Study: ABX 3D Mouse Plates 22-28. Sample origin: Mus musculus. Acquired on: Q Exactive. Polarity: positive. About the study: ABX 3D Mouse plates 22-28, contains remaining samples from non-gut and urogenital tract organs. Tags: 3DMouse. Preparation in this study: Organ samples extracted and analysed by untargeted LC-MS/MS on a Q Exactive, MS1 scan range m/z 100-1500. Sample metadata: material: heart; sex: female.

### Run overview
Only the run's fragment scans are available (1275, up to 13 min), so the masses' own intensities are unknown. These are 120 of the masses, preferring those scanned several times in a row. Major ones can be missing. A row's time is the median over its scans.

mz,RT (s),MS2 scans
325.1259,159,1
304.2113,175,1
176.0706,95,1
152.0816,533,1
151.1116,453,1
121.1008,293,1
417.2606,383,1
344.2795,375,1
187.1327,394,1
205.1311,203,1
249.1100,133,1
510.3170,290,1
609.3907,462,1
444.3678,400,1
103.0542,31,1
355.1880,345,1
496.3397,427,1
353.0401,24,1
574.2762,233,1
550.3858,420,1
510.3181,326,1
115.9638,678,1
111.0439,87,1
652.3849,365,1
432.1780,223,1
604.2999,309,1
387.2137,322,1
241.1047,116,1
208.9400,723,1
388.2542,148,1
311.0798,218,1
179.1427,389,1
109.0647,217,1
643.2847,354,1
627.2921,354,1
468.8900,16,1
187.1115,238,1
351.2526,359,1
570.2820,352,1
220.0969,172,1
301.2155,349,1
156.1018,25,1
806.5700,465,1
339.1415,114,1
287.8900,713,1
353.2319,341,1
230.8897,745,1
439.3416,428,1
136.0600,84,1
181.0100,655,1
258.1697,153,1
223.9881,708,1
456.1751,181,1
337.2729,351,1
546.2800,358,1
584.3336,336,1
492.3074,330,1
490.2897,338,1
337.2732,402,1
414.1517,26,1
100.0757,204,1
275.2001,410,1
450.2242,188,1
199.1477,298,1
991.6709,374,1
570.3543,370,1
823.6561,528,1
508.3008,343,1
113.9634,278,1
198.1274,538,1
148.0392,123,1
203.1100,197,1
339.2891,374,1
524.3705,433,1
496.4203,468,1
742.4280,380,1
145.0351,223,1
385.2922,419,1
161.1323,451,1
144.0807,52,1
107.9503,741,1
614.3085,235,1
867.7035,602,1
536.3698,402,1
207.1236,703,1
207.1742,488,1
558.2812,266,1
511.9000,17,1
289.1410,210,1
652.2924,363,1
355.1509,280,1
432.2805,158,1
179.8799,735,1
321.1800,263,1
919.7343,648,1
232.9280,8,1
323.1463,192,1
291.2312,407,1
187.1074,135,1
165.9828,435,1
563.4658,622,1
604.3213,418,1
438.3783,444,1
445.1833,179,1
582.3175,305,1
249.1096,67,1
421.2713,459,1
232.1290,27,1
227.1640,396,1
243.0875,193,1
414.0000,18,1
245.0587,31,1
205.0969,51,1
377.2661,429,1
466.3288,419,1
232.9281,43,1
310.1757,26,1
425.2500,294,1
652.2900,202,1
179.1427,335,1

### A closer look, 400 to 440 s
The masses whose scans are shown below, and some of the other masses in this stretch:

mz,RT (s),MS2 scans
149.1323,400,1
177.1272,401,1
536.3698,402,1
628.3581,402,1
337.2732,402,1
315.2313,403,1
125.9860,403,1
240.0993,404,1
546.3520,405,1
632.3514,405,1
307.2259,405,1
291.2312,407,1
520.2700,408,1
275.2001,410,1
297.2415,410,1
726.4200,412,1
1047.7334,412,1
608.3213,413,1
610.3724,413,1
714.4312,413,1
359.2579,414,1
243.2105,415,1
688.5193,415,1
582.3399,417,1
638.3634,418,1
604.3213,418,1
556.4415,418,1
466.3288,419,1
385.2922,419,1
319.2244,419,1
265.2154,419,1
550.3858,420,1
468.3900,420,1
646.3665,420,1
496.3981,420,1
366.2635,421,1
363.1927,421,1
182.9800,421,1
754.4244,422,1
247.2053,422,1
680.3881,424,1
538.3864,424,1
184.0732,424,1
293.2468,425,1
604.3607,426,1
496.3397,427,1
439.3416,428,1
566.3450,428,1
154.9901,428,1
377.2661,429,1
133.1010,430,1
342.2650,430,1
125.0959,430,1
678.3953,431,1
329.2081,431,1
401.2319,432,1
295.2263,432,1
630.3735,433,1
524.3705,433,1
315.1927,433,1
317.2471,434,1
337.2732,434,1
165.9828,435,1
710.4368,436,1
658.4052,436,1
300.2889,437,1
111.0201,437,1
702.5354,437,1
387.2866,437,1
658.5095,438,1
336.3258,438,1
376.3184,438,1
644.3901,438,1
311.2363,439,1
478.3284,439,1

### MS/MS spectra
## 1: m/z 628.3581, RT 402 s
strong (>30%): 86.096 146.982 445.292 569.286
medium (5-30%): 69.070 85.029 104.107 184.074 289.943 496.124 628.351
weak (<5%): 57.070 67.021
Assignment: Tentatively the lipid PC 22:2;O (C30H56NO9P, [M+Na]+). Confidence 0.56.
Peak assignments: 57.070 C4H9+; 69.070 C5H9+; 85.029 C4H5O2+; 86.096 C5H12N+; 104.107 C5H14NO+; 146.982 C2H5NaO4P+; 569.286 C27H47NaO9P+ loss of C3H9N

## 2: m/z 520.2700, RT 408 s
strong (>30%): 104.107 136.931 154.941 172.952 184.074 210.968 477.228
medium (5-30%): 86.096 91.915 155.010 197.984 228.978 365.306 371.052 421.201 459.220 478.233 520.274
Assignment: Small ions: 104.107 C5H14NO+, 86.096 C5H12N+. Commonly read as 104.107 (choline), though other structures fit.

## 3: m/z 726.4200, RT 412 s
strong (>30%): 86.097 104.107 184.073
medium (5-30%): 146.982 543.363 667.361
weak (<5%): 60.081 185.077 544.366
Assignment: Small ions: 104.107 C5H14NO+, 86.097 C5H12N+. Commonly read as 104.107 (choline), though other structures fit.

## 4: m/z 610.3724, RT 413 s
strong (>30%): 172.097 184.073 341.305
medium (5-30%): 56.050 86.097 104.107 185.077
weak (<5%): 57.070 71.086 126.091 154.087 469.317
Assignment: Level 3: related to LPC 18:0, with +C3H2O3 (+86.0004 Da). So [M+H]+ of C29H56NO10P. The formula is firmer than the structure.
Peak assignments: 86.097 C5H12N+; 104.107 C5H14NO+; 172.097 C8H14NO3+; 184.073 C5H15NO4P+; 341.305 C21H41O3+

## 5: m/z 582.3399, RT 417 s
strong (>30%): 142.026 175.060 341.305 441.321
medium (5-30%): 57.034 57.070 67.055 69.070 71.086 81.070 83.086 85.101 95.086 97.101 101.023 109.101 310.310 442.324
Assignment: Tentatively the lipid PE 22:1;O2 (C27H52NO10P, [M+H]+). Confidence 0.89.
Peak assignments: 57.034 C3H5O+; 57.070 C4H9+; 67.055 C5H7+; 69.070 C5H9+; 71.086 C5H11+; 81.070 C6H9+; 83.086 C6H11+; 85.101 C6H13+; 95.086 C7H11+; 97.101 C7H13+; 101.023 C4H5O3+; 109.101 C8H13+; 142.026 C2H9NO4P+; 175.060 C7H11O5+; 310.310 C20H40NO+; 341.305 C21H41O3+; 441.321 C25H45O6+

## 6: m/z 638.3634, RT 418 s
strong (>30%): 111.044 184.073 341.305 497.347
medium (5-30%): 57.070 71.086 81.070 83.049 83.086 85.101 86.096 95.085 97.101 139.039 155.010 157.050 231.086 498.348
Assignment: Composition C30H57NO11P+; not identified further. Confidence 0.94. Class: Glycerophospholipids.
Peak assignments: 57.070 C4H9+; 71.086 C5H11+; 81.070 C6H9+; 83.049 C5H7O+; 83.086 C6H11+; 85.101 C6H13+; 86.096 C5H12N+; 95.085 C7H11+; 97.101 C7H13+; 111.044 C6H7O2+; 139.039 C7H7O3+; 155.010 C3H8O5P+; 157.050 C7H9O4+; 184.073 C5H15NO4P+; 231.086 C10H15O6+; 341.305 C21H41O3+; 497.347 C28H49O7+

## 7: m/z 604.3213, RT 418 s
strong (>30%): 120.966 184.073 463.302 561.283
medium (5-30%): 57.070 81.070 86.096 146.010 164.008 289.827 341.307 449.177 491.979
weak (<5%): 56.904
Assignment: Elutes with scan 5, and together they fit one molecule, C27H52NO10P, as [M+H]+ there and [M+Na]+ here. The ion is then C27H52NNaO10P+.
Peak assignments: 57.070 C4H9+; 81.070 C6H9+; 86.096 C5H12N+; 164.008 C2H8NNaO4P+; 463.302 C25H44NaO6+

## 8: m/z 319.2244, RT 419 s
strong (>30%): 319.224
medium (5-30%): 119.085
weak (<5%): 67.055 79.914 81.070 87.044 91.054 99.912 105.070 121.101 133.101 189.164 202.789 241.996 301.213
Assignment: Composition C18H32NaO3+; not identified further. Another ion of the same compound would help confirm this. Confidence 0.94.
Peak assignments: 67.055 C5H7+; 81.070 C6H9+; 87.044 C4H7O2+; 91.054 C7H7+; 105.070 C8H9+; 119.085 C9H11+; 121.101 C9H13+; 133.101 C10H13+; 189.164 C14H21+; 301.213 C18H30NaO2+ loss of H2O; 319.224 C18H32NaO3+ (precursor)

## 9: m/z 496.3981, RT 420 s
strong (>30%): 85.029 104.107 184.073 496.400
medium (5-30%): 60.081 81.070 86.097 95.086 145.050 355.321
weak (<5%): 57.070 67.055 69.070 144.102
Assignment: Fragments are those of a acylcarnitine. Mass fits CAR 22:2;O, C29H53NO5, as [M+H]+.
Peak assignments: 57.070 C4H9+; 60.081 C3H10N+; 67.055 C5H7+; 69.070 C5H9+; 81.070 C6H9+; 85.029 C4H5O2+; 86.097 C5H12N+; 95.086 C7H11+; 104.107 C5H14NO+; 144.102 C7H14NO2+; 145.050 C6H9O4+; 355.321 C22H43O3+; 496.400 C29H54NO5+ (precursor)

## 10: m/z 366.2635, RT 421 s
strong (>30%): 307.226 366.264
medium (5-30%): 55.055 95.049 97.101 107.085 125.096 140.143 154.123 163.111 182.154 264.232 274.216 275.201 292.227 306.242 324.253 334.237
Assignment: Composition C21H36NO4+; not identified further. Confidence 0.99.
Peak assignments: 55.055 C4H7+; 95.049 C6H7O+; 97.101 C7H13+; 107.085 C8H11+; 125.096 C8H13O+; 140.143 C9H18N+; 154.123 C9H16NO+; 163.111 C11H15O+; 182.154 C11H20NO+; 264.232 C17H30NO+; 274.216 C18H28NO+ loss of C3H8O3; 275.201 C18H27O2+ loss of C3H9NO2; 292.227 C18H30NO2+ loss of C3H6O2; 306.242 C19H32NO2+ loss of C2H4O2; 307.226 C19H31O3+ loss of C2H5NO; 324.253 C19H34NO3+ loss of C2H2O; 334.237 C20H32NO3+ loss of CH4O; 366.264 C21H36NO4+ (precursor)

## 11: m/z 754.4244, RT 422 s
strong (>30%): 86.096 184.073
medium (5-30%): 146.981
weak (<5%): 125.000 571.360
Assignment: Best ion formula, uncertain: C37H66NNaO11P+. Confidence 0.40.
Peak assignments: 86.096 C5H12N+; 146.981 C2H5NaO4P+

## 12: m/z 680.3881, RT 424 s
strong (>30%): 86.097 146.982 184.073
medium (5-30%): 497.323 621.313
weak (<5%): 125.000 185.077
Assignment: Best ion formula, uncertain: C34H60NNaO9P+. Confidence 0.56.
Peak assignments: 86.097 C5H12N+; 146.982 C2H5NaO4P+

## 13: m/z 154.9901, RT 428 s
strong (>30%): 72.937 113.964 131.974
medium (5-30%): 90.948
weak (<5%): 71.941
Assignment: Reads as inorganic or metal-containing ion. Confidence 0.80.

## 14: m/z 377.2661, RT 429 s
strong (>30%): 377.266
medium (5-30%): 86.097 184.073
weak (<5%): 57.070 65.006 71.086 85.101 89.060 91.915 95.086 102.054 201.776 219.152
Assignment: Small ions: 95.086 C7H11+, 89.060 C4H9O2+, 86.097 C5H12N+, 85.101 C6H13+, 71.086 C5H11+, 57.070 C4H9+. Commonly read as 89.060 (polyethylene glycol unit), though other structures fit.

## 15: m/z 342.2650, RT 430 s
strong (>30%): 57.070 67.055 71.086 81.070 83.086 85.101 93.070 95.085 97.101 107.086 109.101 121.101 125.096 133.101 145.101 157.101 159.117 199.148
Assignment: Best ion formula, uncertain: C19H36NO4+. Confidence 0.80.
Peak assignments: 57.070 C4H9+; 67.055 C5H7+; 71.086 C5H11+; 81.070 C6H9+; 83.086 C6H11+; 85.101 C6H13+; 93.070 C7H9+; 95.085 C7H11+; 97.101 C7H13+; 107.086 C8H11+; 109.101 C8H13+; 121.101 C9H13+; 125.096 C8H13O+; 133.101 C10H13+; 145.101 C11H13+; 157.101 C12H13+; 159.117 C12H15+

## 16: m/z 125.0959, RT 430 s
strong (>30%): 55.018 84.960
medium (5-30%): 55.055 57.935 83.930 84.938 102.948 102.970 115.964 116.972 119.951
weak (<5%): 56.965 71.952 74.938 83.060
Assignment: Best ion formula, uncertain: C8H13O+. This scan alone may not settle the call.

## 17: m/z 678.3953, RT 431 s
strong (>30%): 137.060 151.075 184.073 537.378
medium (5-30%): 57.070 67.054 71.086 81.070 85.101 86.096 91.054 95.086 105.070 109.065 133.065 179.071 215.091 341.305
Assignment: Composition C33H61NO11P+; not identified further. Confidence 0.91. Class: Glycerophospholipids.
Peak assignments: 57.070 C4H9+; 67.054 C5H7+; 71.086 C5H11+; 81.070 C6H9+; 85.101 C6H13+; 86.096 C5H12N+; 91.054 C7H7+; 95.086 C7H11+; 105.070 C8H9+; 109.065 C7H9O+; 133.065 C9H9O+; 137.060 C8H9O2+; 151.075 C9H11O2+; 179.071 C10H11O3+; 184.073 C5H15NO4P+; 215.091 C10H15O5+; 341.305 C21H41O3+; 537.378 C31H53O7+

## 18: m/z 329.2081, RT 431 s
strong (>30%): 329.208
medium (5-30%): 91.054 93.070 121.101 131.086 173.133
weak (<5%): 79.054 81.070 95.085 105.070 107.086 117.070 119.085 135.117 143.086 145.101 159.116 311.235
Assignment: Ion C19H30NaO3+, likely [M+Na]+ of C19H30O3; structure open. Confidence 0.89.
Peak assignments: 79.054 C6H7+; 81.070 C6H9+; 91.054 C7H7+; 93.070 C7H9+; 95.085 C7H11+; 105.070 C8H9+; 107.086 C8H11+; 117.070 C9H9+; 119.085 C9H11+; 121.101 C9H13+; 131.086 C10H11+; 135.117 C10H15+; 143.086 C11H11+; 145.101 C11H13+; 159.116 C12H15+; 173.133 C13H17+; 329.208 C19H30NaO3+ (precursor)

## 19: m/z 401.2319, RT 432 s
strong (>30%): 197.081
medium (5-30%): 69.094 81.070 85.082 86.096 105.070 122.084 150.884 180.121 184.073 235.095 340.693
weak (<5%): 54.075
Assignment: Best ion formula, uncertain: C24H33O5+. This scan alone may not settle the call. Confidence 0.73.
Peak assignments: 81.070 C6H9+; 105.070 C8H9+; 197.081 C10H13O4+; 235.095 C13H15O4+

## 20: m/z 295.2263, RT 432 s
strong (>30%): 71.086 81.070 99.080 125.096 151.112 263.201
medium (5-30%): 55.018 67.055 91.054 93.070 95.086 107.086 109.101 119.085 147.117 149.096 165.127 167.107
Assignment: Tentatively the lipid FA 17:3;O methyl ester (C18H30O3, [M+H]+). Confidence 0.84.
Peak assignments: 55.018 C3H3O+; 67.055 C5H7+; 71.086 C5H11+; 81.070 C6H9+; 91.054 C7H7+; 93.070 C7H9+; 95.086 C7H11+; 99.080 C6H11O+; 107.086 C8H11+; 109.101 C8H13+; 119.085 C9H11+; 125.096 C8H13O+; 147.117 C11H15+; 149.096 C10H13O+; 151.112 C10H15O+; 165.127 C11H17O+; 167.107 C10H15O2+; 263.201 C17H27O2+ loss of CH4O

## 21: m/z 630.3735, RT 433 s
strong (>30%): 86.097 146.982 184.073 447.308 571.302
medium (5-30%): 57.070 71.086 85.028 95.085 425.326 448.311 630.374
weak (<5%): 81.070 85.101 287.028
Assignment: Tentatively the lipid PC 22:1;O (C30H58NO9P, [M+Na]+). Confidence 0.64.
Peak assignments: 57.070 C4H9+; 71.086 C5H11+; 81.070 C6H9+; 85.028 C4H5O2+; 85.101 C6H13+; 86.097 C5H12N+; 95.085 C7H11+; 146.982 C2H5NaO4P+; 287.028 C9H13NaO7P+; 425.326 C25H45O5+; 447.308 C25H44NaO5+; 571.302 C27H49NaO9P+ loss of C3H9N; 630.374 C30H58NNaO9P+ (precursor)

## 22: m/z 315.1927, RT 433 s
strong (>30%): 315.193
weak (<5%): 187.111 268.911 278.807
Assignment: Best ion formula, uncertain: C18H28NaO3+. Another ion of the same compound would help confirm this.

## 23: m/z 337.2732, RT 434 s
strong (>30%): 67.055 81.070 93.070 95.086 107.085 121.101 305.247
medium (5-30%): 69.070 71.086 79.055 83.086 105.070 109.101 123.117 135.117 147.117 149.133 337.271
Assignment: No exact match. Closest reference: FA 18:1;O methyl ester ([M+H-H2O]+ 295.2632), shifted by +42.0106 (+C2H2O). That gives C21H37O3+. Likely change: an acetyl group added. The link is tentative.
Peak assignments: 67.055 C5H7+; 69.070 C5H9+; 71.086 C5H11+; 79.055 C6H7+; 81.070 C6H9+; 83.086 C6H11+; 93.070 C7H9+; 95.086 C7H11+; 105.070 C8H9+; 107.085 C8H11+; 109.101 C8H13+; 121.101 C9H13+; 123.117 C9H15+; 135.117 C10H15+; 147.117 C11H15+; 149.133 C11H17+; 305.247 C20H33O2+ loss of CH4O; 337.271 C21H37O3+ (precursor)

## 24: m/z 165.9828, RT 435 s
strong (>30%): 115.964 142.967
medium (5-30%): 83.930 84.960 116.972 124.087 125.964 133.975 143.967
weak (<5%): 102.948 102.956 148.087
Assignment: Reads as inorganic or metal-containing ion. Confidence 0.80.

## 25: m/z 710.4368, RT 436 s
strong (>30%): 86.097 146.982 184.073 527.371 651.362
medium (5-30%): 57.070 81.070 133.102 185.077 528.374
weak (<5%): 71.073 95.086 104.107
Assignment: Best ion formula, uncertain: C36H66NNaO9P+. Another ion of the same compound would help confirm this. Confidence 0.59.
Peak assignments: 57.070 C4H9+; 81.070 C6H9+; 86.097 C5H12N+; 95.086 C7H11+; 104.107 C5H14NO+; 133.102 C10H13+; 146.982 C2H5NaO4P+; 651.362 C33H57NaO9P+ loss of C3H9N

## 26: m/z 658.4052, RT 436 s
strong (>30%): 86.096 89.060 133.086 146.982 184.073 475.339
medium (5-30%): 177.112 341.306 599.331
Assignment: Neutral losses: C3H9N to 599.331. Small ions: 133.086 C6H13O3+, 89.060 C4H9O2+, 86.096 C5H12N+. Commonly read as 133.086 (polyethylene glycol unit), 89.060 (polyethylene glycol unit), though other structures fit.

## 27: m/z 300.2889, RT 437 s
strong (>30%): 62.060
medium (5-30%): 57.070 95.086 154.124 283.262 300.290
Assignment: [M+H]+ of NAE 16:0, C18H37NO2 (rule-based lipid annotation).
Peak assignments: 57.070 C4H9+; 62.060 C2H8NO+; 95.086 C7H11+; 283.262 C18H35O2+ loss of NH3; 300.290 C18H38NO2+ (precursor)

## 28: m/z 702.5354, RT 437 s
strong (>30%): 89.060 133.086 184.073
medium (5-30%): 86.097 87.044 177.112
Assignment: Small ions: 133.086 C6H13O3+, 89.060 C4H9O2+, 87.044 C4H7O2+, 86.097 C5H12N+. Commonly read as 133.086 (polyethylene glycol unit), 89.060 (polyethylene glycol unit), though other structures fit.

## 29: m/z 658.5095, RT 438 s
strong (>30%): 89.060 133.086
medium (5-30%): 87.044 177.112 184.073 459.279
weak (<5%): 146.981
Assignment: Ion C33H72NO11+, likely [M+NH4]+ of C33H68O11; structure open. Confidence 0.78. Class: Organooxygen compounds.
Peak assignments: 87.044 C4H7O2+; 89.060 C4H9O2+; 133.086 C6H13O3+; 177.112 C8H17O4+; 459.279 C20H43O11+
Chance of each structure for C33H68O11 [M+NH4]+: C13-Alcohol-10-ethoxylate, CCCCCCCCCCCCCOCCOCCOCCOCCOCCOCCOCCOCCOCCOCCO, p=23%; CCCCCCCCCCCC(C)OCCOCCOCCOCCOCCOCCOCCOCCOCCOCCO, p=20%; CC(C)CCCCCCCCCCOCCOCCOCCOCCOCCOCCOCCOCCOCCOCCO, p=5%; not listed, p=52%

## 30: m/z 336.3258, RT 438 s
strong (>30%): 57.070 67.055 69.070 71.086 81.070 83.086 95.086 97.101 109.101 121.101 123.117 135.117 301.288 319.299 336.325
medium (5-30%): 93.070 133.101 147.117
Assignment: Tentatively the lipid FA 22:2 amide (C22H41NO, [M+H]+). Confidence 0.61.
Peak assignments: 57.070 C4H9+; 67.055 C5H7+; 69.070 C5H9+; 71.086 C5H11+; 81.070 C6H9+; 83.086 C6H11+; 93.070 C7H9+; 95.086 C7H11+; 97.101 C7H13+; 109.101 C8H13+; 121.101 C9H13+; 123.117 C9H15+; 133.101 C10H13+; 135.117 C10H15+; 147.117 C11H15+; 301.288 C22H37+ loss of H2O + NH3; 319.299 C22H39O+ loss of NH3; 336.325 C22H42NO+ (precursor)

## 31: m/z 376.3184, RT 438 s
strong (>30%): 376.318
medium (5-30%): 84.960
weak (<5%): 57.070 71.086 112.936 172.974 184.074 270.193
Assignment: Small ions: 71.086 C5H11+, 57.070 C4H9+.

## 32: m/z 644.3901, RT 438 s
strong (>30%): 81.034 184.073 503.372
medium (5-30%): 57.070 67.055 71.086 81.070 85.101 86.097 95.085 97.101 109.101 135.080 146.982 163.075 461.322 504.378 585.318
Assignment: Best ion formula, uncertain: C33H59NO9P+. This scan alone may not settle the call. Confidence 0.80.
Peak assignments: 57.070 C4H9+; 67.055 C5H7+; 71.086 C5H11+; 81.034 C5H5O+; 81.070 C6H9+; 85.101 C6H13+; 86.097 C5H12N+; 95.085 C7H11+; 97.101 C7H13+; 109.101 C8H13+; 135.080 C9H11O+; 163.075 C10H11O2+; 184.073 C5H15NO4P+; 503.372 C31H51O5+; 585.318 C30H50O9P+ loss of C3H9N

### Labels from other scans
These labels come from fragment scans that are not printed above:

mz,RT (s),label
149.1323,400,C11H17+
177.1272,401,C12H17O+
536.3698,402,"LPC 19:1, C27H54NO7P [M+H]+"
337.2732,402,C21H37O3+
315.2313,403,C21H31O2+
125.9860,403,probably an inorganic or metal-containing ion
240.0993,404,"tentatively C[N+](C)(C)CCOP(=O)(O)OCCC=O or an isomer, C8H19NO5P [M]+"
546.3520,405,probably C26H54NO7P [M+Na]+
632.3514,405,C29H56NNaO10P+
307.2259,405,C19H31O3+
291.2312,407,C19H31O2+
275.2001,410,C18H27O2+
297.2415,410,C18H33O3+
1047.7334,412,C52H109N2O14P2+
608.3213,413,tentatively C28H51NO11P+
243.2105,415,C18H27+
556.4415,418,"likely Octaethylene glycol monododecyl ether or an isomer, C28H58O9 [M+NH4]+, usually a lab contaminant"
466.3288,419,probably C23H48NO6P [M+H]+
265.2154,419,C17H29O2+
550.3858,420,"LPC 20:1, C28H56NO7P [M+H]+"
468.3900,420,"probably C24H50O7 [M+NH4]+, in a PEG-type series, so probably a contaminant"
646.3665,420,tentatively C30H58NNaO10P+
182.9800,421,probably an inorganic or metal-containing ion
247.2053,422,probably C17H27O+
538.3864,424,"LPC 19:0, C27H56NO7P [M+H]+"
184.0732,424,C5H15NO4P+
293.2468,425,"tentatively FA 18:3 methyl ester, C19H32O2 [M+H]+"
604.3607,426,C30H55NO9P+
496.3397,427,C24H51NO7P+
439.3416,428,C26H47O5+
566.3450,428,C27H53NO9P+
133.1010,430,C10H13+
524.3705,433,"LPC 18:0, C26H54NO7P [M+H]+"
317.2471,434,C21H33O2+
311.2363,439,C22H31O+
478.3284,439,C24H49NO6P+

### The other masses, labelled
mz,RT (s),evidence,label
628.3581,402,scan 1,"tentatively PC 22:2;O, C30H56NO9P [M+Na]+"
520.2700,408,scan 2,unknown
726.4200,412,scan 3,unknown
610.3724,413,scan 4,probably C29H56NO10P [M+H]+
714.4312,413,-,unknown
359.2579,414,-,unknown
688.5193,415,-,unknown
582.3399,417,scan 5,"tentatively PE 22:1;O2, C27H52NO10P [M+H]+"
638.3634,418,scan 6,C30H57NO11P+
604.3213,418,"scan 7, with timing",probably [M+Na]+ of the molecule that gives 582.3399 (tentatively PE 22:1;O2)
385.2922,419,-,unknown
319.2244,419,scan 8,probably C18H32NaO3+
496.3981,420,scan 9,"CAR 22:2;O, C29H53NO5 [M+H]+"
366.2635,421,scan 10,C21H36NO4+
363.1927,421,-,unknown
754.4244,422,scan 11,tentatively C37H66NNaO11P+
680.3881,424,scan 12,tentatively C34H60NNaO9P+
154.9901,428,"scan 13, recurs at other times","probably an inorganic or metal-containing ion (perhaps background, or a peak's tail)"
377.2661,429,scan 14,unknown
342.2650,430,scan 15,tentatively C19H36NO4+
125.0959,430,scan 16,tentatively C8H13O+
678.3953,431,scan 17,C33H61NO11P+
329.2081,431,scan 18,probably C19H30O3 [M+Na]+
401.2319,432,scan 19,tentatively C24H33O5+
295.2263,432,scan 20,"tentatively FA 17:3;O methyl ester, C18H30O3 [M+H]+"
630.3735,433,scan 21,"tentatively PC 22:1;O, C30H58NO9P [M+Na]+"
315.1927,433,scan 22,tentatively C18H28NaO3+
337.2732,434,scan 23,C21H37O3+
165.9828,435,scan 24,probably an inorganic or metal-containing ion
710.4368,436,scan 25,tentatively C36H66NNaO9P+
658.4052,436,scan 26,unknown
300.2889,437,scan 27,"NAE 16:0, C18H37NO2 [M+H]+"
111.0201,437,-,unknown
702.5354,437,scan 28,unknown
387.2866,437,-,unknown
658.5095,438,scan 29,probably C33H68O11 [M+NH4]+
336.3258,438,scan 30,"tentatively FA 22:2 amide, C22H41NO [M+H]+, usually a lab contaminant"
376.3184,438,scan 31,unknown
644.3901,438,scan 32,tentatively C33H59NO9P+

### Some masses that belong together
- At 417 s, 2 masses probably come from one molecule, tentatively PE 22:1;O2 (C27H52NO10P): 582.3399 [M+H]+ and 604.3213 [M+Na]+.